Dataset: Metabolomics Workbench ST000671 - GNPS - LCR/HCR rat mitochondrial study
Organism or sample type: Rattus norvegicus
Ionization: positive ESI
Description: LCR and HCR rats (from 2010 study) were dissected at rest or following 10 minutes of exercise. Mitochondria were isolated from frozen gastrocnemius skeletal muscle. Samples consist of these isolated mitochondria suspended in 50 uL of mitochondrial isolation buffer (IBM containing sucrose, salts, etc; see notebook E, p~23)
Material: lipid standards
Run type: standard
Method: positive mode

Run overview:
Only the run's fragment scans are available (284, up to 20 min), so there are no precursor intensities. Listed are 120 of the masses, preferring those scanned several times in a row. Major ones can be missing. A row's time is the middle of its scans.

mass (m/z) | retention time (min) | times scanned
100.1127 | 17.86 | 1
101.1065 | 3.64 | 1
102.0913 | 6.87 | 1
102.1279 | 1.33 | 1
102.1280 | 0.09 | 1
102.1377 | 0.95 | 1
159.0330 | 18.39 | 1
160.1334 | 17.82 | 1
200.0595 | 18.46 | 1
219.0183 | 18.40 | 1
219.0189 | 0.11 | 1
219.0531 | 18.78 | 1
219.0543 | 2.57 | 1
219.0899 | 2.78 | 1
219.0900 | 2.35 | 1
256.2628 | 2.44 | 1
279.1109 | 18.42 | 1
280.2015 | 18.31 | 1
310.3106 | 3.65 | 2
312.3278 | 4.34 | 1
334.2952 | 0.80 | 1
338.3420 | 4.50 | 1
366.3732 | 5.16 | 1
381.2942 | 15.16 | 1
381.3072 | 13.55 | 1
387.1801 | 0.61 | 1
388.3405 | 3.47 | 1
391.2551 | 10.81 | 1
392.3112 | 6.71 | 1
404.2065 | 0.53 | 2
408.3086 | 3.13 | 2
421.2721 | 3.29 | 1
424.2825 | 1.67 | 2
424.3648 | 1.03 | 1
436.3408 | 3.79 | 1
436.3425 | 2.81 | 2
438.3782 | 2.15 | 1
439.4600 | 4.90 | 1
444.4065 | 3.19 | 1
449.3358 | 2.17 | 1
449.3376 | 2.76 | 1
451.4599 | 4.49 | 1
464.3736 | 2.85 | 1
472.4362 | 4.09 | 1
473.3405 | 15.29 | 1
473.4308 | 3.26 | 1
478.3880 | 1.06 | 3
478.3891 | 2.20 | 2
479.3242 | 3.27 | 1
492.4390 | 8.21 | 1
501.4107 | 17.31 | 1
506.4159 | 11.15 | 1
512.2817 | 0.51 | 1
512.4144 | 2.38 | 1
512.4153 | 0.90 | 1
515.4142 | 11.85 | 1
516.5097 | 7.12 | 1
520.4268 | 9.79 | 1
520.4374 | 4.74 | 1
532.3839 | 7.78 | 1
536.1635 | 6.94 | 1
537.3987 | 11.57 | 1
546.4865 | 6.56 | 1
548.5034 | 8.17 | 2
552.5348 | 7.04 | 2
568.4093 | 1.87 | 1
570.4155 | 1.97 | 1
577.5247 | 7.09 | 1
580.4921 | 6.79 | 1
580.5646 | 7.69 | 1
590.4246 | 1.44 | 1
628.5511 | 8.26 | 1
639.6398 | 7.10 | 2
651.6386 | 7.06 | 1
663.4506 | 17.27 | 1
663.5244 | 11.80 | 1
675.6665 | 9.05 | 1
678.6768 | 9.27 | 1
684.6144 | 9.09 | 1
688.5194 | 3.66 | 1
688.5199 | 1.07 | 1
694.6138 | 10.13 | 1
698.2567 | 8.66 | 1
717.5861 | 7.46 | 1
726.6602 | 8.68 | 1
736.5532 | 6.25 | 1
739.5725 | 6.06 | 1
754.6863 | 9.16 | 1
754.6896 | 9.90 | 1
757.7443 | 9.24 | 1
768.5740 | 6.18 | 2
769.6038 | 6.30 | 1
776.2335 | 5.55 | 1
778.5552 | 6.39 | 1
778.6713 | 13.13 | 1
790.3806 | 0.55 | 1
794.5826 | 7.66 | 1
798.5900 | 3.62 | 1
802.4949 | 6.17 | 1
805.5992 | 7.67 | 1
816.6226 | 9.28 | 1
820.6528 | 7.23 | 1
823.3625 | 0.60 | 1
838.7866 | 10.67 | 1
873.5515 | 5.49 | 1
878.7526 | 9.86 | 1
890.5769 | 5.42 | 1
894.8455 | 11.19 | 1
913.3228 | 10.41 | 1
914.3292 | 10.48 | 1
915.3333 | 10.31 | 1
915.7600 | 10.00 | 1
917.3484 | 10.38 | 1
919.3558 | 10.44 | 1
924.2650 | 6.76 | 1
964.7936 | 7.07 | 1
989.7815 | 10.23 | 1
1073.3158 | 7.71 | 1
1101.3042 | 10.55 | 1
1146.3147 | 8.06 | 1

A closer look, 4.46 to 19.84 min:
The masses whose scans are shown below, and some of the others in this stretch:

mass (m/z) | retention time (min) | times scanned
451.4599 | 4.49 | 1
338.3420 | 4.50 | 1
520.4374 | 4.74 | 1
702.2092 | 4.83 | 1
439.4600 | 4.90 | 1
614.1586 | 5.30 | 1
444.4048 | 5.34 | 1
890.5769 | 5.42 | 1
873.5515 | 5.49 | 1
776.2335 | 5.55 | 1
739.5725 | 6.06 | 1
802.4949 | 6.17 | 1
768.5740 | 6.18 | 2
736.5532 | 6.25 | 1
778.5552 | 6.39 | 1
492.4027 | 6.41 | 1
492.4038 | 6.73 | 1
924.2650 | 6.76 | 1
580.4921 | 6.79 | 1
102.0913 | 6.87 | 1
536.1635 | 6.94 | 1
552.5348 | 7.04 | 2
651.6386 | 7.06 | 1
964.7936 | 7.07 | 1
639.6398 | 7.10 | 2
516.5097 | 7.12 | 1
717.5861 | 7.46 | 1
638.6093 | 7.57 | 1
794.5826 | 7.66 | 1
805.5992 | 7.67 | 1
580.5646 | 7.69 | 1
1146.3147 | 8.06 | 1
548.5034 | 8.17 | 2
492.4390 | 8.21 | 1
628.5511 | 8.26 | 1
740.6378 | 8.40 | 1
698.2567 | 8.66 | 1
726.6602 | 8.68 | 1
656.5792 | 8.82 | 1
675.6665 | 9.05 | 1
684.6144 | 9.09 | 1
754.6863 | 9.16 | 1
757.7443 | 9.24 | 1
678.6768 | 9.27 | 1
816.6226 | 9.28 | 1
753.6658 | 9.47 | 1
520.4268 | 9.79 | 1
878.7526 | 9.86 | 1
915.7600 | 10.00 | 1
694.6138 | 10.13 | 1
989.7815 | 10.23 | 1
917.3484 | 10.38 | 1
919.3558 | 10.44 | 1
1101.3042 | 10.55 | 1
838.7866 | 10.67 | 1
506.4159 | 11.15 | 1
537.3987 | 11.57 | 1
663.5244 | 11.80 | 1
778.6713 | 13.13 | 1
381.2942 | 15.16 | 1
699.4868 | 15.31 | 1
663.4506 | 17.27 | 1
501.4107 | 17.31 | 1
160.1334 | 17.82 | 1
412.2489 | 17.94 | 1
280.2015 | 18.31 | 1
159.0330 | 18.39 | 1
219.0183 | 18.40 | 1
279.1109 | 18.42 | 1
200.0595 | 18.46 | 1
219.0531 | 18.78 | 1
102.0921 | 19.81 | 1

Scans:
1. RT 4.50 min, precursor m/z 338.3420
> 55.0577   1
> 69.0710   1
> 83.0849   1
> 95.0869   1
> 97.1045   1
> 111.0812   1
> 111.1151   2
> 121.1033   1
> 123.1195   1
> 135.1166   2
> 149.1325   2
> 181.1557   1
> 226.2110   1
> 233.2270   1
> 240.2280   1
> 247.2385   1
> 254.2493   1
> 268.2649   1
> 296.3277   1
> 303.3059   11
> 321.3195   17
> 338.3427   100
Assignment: Composition C22H44NO+; not identified further.

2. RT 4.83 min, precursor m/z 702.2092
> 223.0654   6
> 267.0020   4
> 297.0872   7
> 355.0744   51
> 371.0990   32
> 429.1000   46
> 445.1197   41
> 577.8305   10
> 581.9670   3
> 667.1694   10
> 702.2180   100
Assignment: Likely siloxane background ion. A better scan would help confirm this.

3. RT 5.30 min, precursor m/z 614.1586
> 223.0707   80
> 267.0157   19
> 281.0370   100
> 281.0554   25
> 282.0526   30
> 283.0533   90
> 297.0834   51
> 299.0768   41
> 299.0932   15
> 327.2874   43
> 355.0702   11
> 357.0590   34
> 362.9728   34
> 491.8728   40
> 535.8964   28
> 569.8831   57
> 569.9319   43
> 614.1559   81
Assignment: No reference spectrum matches. Formula candidates: C26H29N3NaO13+, score 0.09.

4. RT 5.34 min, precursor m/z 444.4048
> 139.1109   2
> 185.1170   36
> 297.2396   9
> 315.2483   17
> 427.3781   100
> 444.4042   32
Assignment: Composition C26H54NO4+; not identified further. Likely class: Fatty Acyls.
Peak assignments: 185.1170 C10H17O3+ | 427.3781 C26H51O4+ (loss of NH3) | 444.4042 precursor

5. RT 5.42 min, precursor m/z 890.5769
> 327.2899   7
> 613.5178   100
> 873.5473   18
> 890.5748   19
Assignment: Likely formula C46H81O13P ([M+NH4]+, ion C46H85NO13P+). Likely class: Glycerophospholipids.
Peak assignments: 327.2899 C20H39O3+ | 613.5178 C40H69O4+ | 873.5473 C46H82O13P+ (loss of NH3) | 890.5748 precursor

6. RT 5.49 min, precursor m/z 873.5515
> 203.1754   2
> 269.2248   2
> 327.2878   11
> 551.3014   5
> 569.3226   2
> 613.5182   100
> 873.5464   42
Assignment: Appears at about the same time as scan 5, and the two masses fit one molecule, C46H81O13P, as [M+NH4]+ there and [M+H]+ here. Lipid PI 37:4 (C46H81O13P, [M+H]+); chains and positions are not fixed.
Peak assignments: 327.2878 C20H39O3+ | 551.3014 C26H48O10P+ | 613.5182 C40H69O4+ | 873.5464 precursor

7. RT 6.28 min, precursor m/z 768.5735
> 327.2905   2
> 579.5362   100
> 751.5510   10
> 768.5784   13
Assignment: Likely formula C40H79O10P ([M+NH4]+, ion C40H83NO10P+). Likely class: Glycerophospholipids.
Peak assignments: 579.5362 C37H71O4+ | 751.5510 C40H80O10P+ (loss of NH3) | 768.5784 precursor

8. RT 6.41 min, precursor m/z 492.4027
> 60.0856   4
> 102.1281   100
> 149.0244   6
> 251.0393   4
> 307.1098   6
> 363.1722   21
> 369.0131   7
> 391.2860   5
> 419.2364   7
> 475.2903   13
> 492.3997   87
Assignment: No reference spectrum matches. Formula candidates: C30H54NO4+, score 0.33. Low-mass fragments fit 102.1281 C6H16N+.

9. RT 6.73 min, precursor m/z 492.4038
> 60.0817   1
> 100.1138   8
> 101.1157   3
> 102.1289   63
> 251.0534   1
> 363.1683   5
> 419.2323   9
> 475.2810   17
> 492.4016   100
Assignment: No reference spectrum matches. Formula candidates: C30H54NO4+, score 0.23. Low-mass fragments fit 102.1289 C6H16N+.

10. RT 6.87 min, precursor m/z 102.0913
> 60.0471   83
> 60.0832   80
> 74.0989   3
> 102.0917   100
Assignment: Composition C5H12NO+; not identified further.

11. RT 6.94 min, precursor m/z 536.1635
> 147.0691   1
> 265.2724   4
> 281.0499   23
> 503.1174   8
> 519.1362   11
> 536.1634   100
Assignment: Likely siloxane background ion. A better scan would help confirm this.

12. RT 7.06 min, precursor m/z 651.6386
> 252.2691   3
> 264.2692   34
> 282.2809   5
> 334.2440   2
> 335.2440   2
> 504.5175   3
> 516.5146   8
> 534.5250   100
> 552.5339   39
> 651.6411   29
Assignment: Lipid Cer 41:2;O2 (C41H79NO3, [M+NH4]+); chains and positions are not fixed.
Peak assignments: 264.2692 C18H34N+ | 282.2809 C18H36NO+ | 534.5250 C35H68NO2+ | 552.5339 C35H70NO3+ (loss of C6H13N) | 651.6411 precursor

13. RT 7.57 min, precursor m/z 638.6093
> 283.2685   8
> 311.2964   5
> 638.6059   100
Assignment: Tentative composition C40H80NO4+. A better scan would help confirm this.

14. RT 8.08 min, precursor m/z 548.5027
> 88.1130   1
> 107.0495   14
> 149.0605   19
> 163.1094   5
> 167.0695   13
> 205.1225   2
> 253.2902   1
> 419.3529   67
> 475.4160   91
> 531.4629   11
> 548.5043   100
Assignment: Tentatively Irganox 1076, CCCCCCCCCCCCCCCCCCOC(=O)CCc1cc(C(C)(C)C)c(O)c(C(C)(C)C)c1 or a related isomer (C35H62O3, [M+NH4]+). Likely class: Fatty Acyls.
Peak assignments: 107.0495 C7H7O+ | 149.0605 C9H9O2+ | 167.0695 C9H11O3+ | 419.3529 C27H47O3+ | 475.4160 C31H55O3+ (loss of C4H11N) | 548.5043 precursor

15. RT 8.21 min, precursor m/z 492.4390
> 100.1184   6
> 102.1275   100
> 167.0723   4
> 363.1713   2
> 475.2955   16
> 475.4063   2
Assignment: Tentative composition C31H58NO3+.

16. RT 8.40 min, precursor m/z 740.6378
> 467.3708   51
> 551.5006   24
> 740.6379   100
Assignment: Tentative composition C44H86NO7+.
Peak assignments: 467.3708 C28H51O5+ | 551.5006 C35H67O4+ | 740.6379 precursor

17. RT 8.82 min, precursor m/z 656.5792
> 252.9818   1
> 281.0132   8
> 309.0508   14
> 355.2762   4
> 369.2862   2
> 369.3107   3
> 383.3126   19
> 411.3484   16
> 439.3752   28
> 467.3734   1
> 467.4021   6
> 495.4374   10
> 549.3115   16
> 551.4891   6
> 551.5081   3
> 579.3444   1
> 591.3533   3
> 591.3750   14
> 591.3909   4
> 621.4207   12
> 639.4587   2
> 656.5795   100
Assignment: Tentative composition C39H78NO6+. A better scan would help confirm this.

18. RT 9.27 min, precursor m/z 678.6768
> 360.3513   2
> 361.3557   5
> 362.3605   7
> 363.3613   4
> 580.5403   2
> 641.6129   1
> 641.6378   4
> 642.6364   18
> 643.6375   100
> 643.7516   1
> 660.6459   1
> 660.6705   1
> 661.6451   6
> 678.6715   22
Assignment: Tentative composition C44H88NO3+.
Peak assignments: 643.6375 C44H83O2+ (loss of H2O + NH3) | 661.6451 C44H85O3+ (loss of NH3) | 678.6715 precursor

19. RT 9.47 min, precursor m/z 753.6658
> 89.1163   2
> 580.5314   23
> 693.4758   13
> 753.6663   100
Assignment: Tentative composition C50H90O2P+.

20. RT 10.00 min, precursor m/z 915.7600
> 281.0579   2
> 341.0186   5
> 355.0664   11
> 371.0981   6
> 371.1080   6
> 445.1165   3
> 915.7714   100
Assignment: Likely siloxane background ion.

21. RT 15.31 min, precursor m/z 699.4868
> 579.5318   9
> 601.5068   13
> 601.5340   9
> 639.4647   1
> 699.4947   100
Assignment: Tentative composition C37H73NaO8P+.

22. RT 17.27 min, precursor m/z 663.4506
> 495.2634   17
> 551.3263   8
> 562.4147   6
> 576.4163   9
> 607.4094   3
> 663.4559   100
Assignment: [M+H]+ of C42H63O4P; best candidate, uncertain: Tris(2,4-di-tert-butylphenyl)phosphate, CC(C)(C)c1ccc(OP(=O)(Oc2ccc(C(C)(C)C)cc2C(C)(C)C)Oc2ccc(C(C)(C)C)cc2C(C)(C)C)c(C(C)(C)C)c1.
Candidates for C42H63O4P [M+H]+, with the chance of each: Tris(2,4-di-tert-butylphenyl)phosphate, CC(C)(C)c1ccc(OP(=O)(Oc2ccc(C(C)(C)C)cc2C(C)(C)C)Oc2ccc(C(C)(C)C)cc2C(C)(C)C)c(C(C)(C)C)c1: 65% | something else: 35%
Peak assignments: 495.2634 C30H40O4P+ | 551.3263 C34H48O4P+ | 663.4559 precursor

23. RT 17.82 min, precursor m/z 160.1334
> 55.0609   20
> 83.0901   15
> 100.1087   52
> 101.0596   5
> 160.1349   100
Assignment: Composition C8H18NO2+; not identified further.

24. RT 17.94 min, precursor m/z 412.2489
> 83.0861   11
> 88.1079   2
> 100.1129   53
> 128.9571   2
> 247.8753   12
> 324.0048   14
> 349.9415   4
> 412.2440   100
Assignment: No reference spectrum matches. Formula candidates: C25H34NO4+, score 0.22. Low-mass fragments fit 100.1129 C6H14N+, 83.0861 C6H11+.

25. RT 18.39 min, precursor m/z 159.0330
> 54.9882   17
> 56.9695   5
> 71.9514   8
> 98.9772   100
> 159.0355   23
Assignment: Likely inorganic or metal-containing ion.

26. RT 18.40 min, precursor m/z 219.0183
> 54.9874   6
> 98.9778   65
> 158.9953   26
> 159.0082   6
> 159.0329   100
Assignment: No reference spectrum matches. Formula candidates: C5H7N4O4S+, score 0.42.

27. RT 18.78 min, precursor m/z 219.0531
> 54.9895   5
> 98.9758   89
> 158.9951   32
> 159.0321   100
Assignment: Likely metal adduct ion.

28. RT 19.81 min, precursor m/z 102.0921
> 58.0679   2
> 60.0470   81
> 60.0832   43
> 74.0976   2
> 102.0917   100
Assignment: Tentative composition C5H12NO+.

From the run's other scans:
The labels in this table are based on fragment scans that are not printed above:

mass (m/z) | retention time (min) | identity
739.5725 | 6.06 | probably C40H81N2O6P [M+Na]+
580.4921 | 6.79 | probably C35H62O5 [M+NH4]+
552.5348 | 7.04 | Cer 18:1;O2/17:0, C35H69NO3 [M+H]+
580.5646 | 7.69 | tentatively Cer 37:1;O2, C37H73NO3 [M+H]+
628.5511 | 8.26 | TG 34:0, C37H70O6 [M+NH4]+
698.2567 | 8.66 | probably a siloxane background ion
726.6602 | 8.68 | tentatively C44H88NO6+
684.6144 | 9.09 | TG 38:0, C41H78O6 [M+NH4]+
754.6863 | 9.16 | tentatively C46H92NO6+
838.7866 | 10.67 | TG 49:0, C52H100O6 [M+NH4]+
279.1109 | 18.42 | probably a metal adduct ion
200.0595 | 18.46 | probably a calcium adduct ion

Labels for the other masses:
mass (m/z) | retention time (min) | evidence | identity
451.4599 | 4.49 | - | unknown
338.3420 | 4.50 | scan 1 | probably C22H44NO+
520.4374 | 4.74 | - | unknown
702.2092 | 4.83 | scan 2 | probably a siloxane background ion
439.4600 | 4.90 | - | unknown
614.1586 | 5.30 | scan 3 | unknown
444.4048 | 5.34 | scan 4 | C26H54NO4+
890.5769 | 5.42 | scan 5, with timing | probably [M+NH4]+ of the molecule that gives 873.5515 (PI 37:4)
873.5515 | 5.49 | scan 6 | PI 37:4, C46H81O13P [M+H]+
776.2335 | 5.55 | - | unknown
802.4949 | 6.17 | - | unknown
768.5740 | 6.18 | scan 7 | probably C40H79O10P [M+NH4]+
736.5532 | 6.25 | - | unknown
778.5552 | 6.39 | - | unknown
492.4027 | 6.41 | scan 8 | unknown
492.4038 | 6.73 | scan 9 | unknown
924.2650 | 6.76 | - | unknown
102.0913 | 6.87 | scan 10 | probably C5H12NO+
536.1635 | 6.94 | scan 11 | probably a siloxane background ion
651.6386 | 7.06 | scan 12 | Cer 41:2;O2, C41H79NO3 [M+NH4]+
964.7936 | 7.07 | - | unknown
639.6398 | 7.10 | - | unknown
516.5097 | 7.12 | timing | probably [M+H-2H2O]+ of the molecule that gives 552.5348 (Cer 18:1;O2/17:0)
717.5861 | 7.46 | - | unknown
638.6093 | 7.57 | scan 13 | tentatively C40H80NO4+
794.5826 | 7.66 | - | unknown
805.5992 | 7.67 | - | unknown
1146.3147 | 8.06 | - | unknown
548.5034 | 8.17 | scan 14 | tentatively Irganox 1076 or an isomer, C35H62O3 [M+NH4]+, usually a lab contaminant
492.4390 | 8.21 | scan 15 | tentatively C31H58NO3+
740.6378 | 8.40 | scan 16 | tentatively C44H86NO7+
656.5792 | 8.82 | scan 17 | tentatively C39H78NO6+
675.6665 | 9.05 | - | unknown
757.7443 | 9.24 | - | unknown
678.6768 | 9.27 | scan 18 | tentatively C44H88NO3+
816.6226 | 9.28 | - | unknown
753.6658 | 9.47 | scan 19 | tentatively C50H90O2P+
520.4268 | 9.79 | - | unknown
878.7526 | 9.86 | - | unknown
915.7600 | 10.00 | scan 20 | probably a siloxane background ion
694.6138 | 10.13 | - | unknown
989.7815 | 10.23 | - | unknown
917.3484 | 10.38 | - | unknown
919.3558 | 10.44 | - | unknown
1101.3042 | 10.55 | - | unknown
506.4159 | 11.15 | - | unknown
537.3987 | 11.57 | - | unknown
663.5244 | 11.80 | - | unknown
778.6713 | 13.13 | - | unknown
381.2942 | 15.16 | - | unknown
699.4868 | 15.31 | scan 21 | tentatively C37H73NaO8P+
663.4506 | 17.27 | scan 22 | tentatively Tris(2,4-di-tert-butylphenyl)phosphate, C42H63O4P [M+H]+, usually a lab contaminant
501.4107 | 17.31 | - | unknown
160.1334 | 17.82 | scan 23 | probably C8H18NO2+
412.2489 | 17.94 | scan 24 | unknown
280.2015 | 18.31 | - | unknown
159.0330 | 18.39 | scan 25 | probably an inorganic or metal-containing ion
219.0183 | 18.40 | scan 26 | unknown
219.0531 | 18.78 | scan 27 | probably a metal adduct ion
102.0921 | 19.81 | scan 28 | tentatively C5H12NO+

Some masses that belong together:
- At 5.49 min, 2 masses probably come from one molecule, PI 37:4 (C46H81O13P): 873.5515 [M+H]+ and 890.5769 [M+NH4]+.
- At 7.04 min, 2 masses probably come from one molecule, Cer 18:1;O2/17:0 (C35H69NO3): 552.5348 [M+H]+ and 516.5097 [M+H-2H2O]+.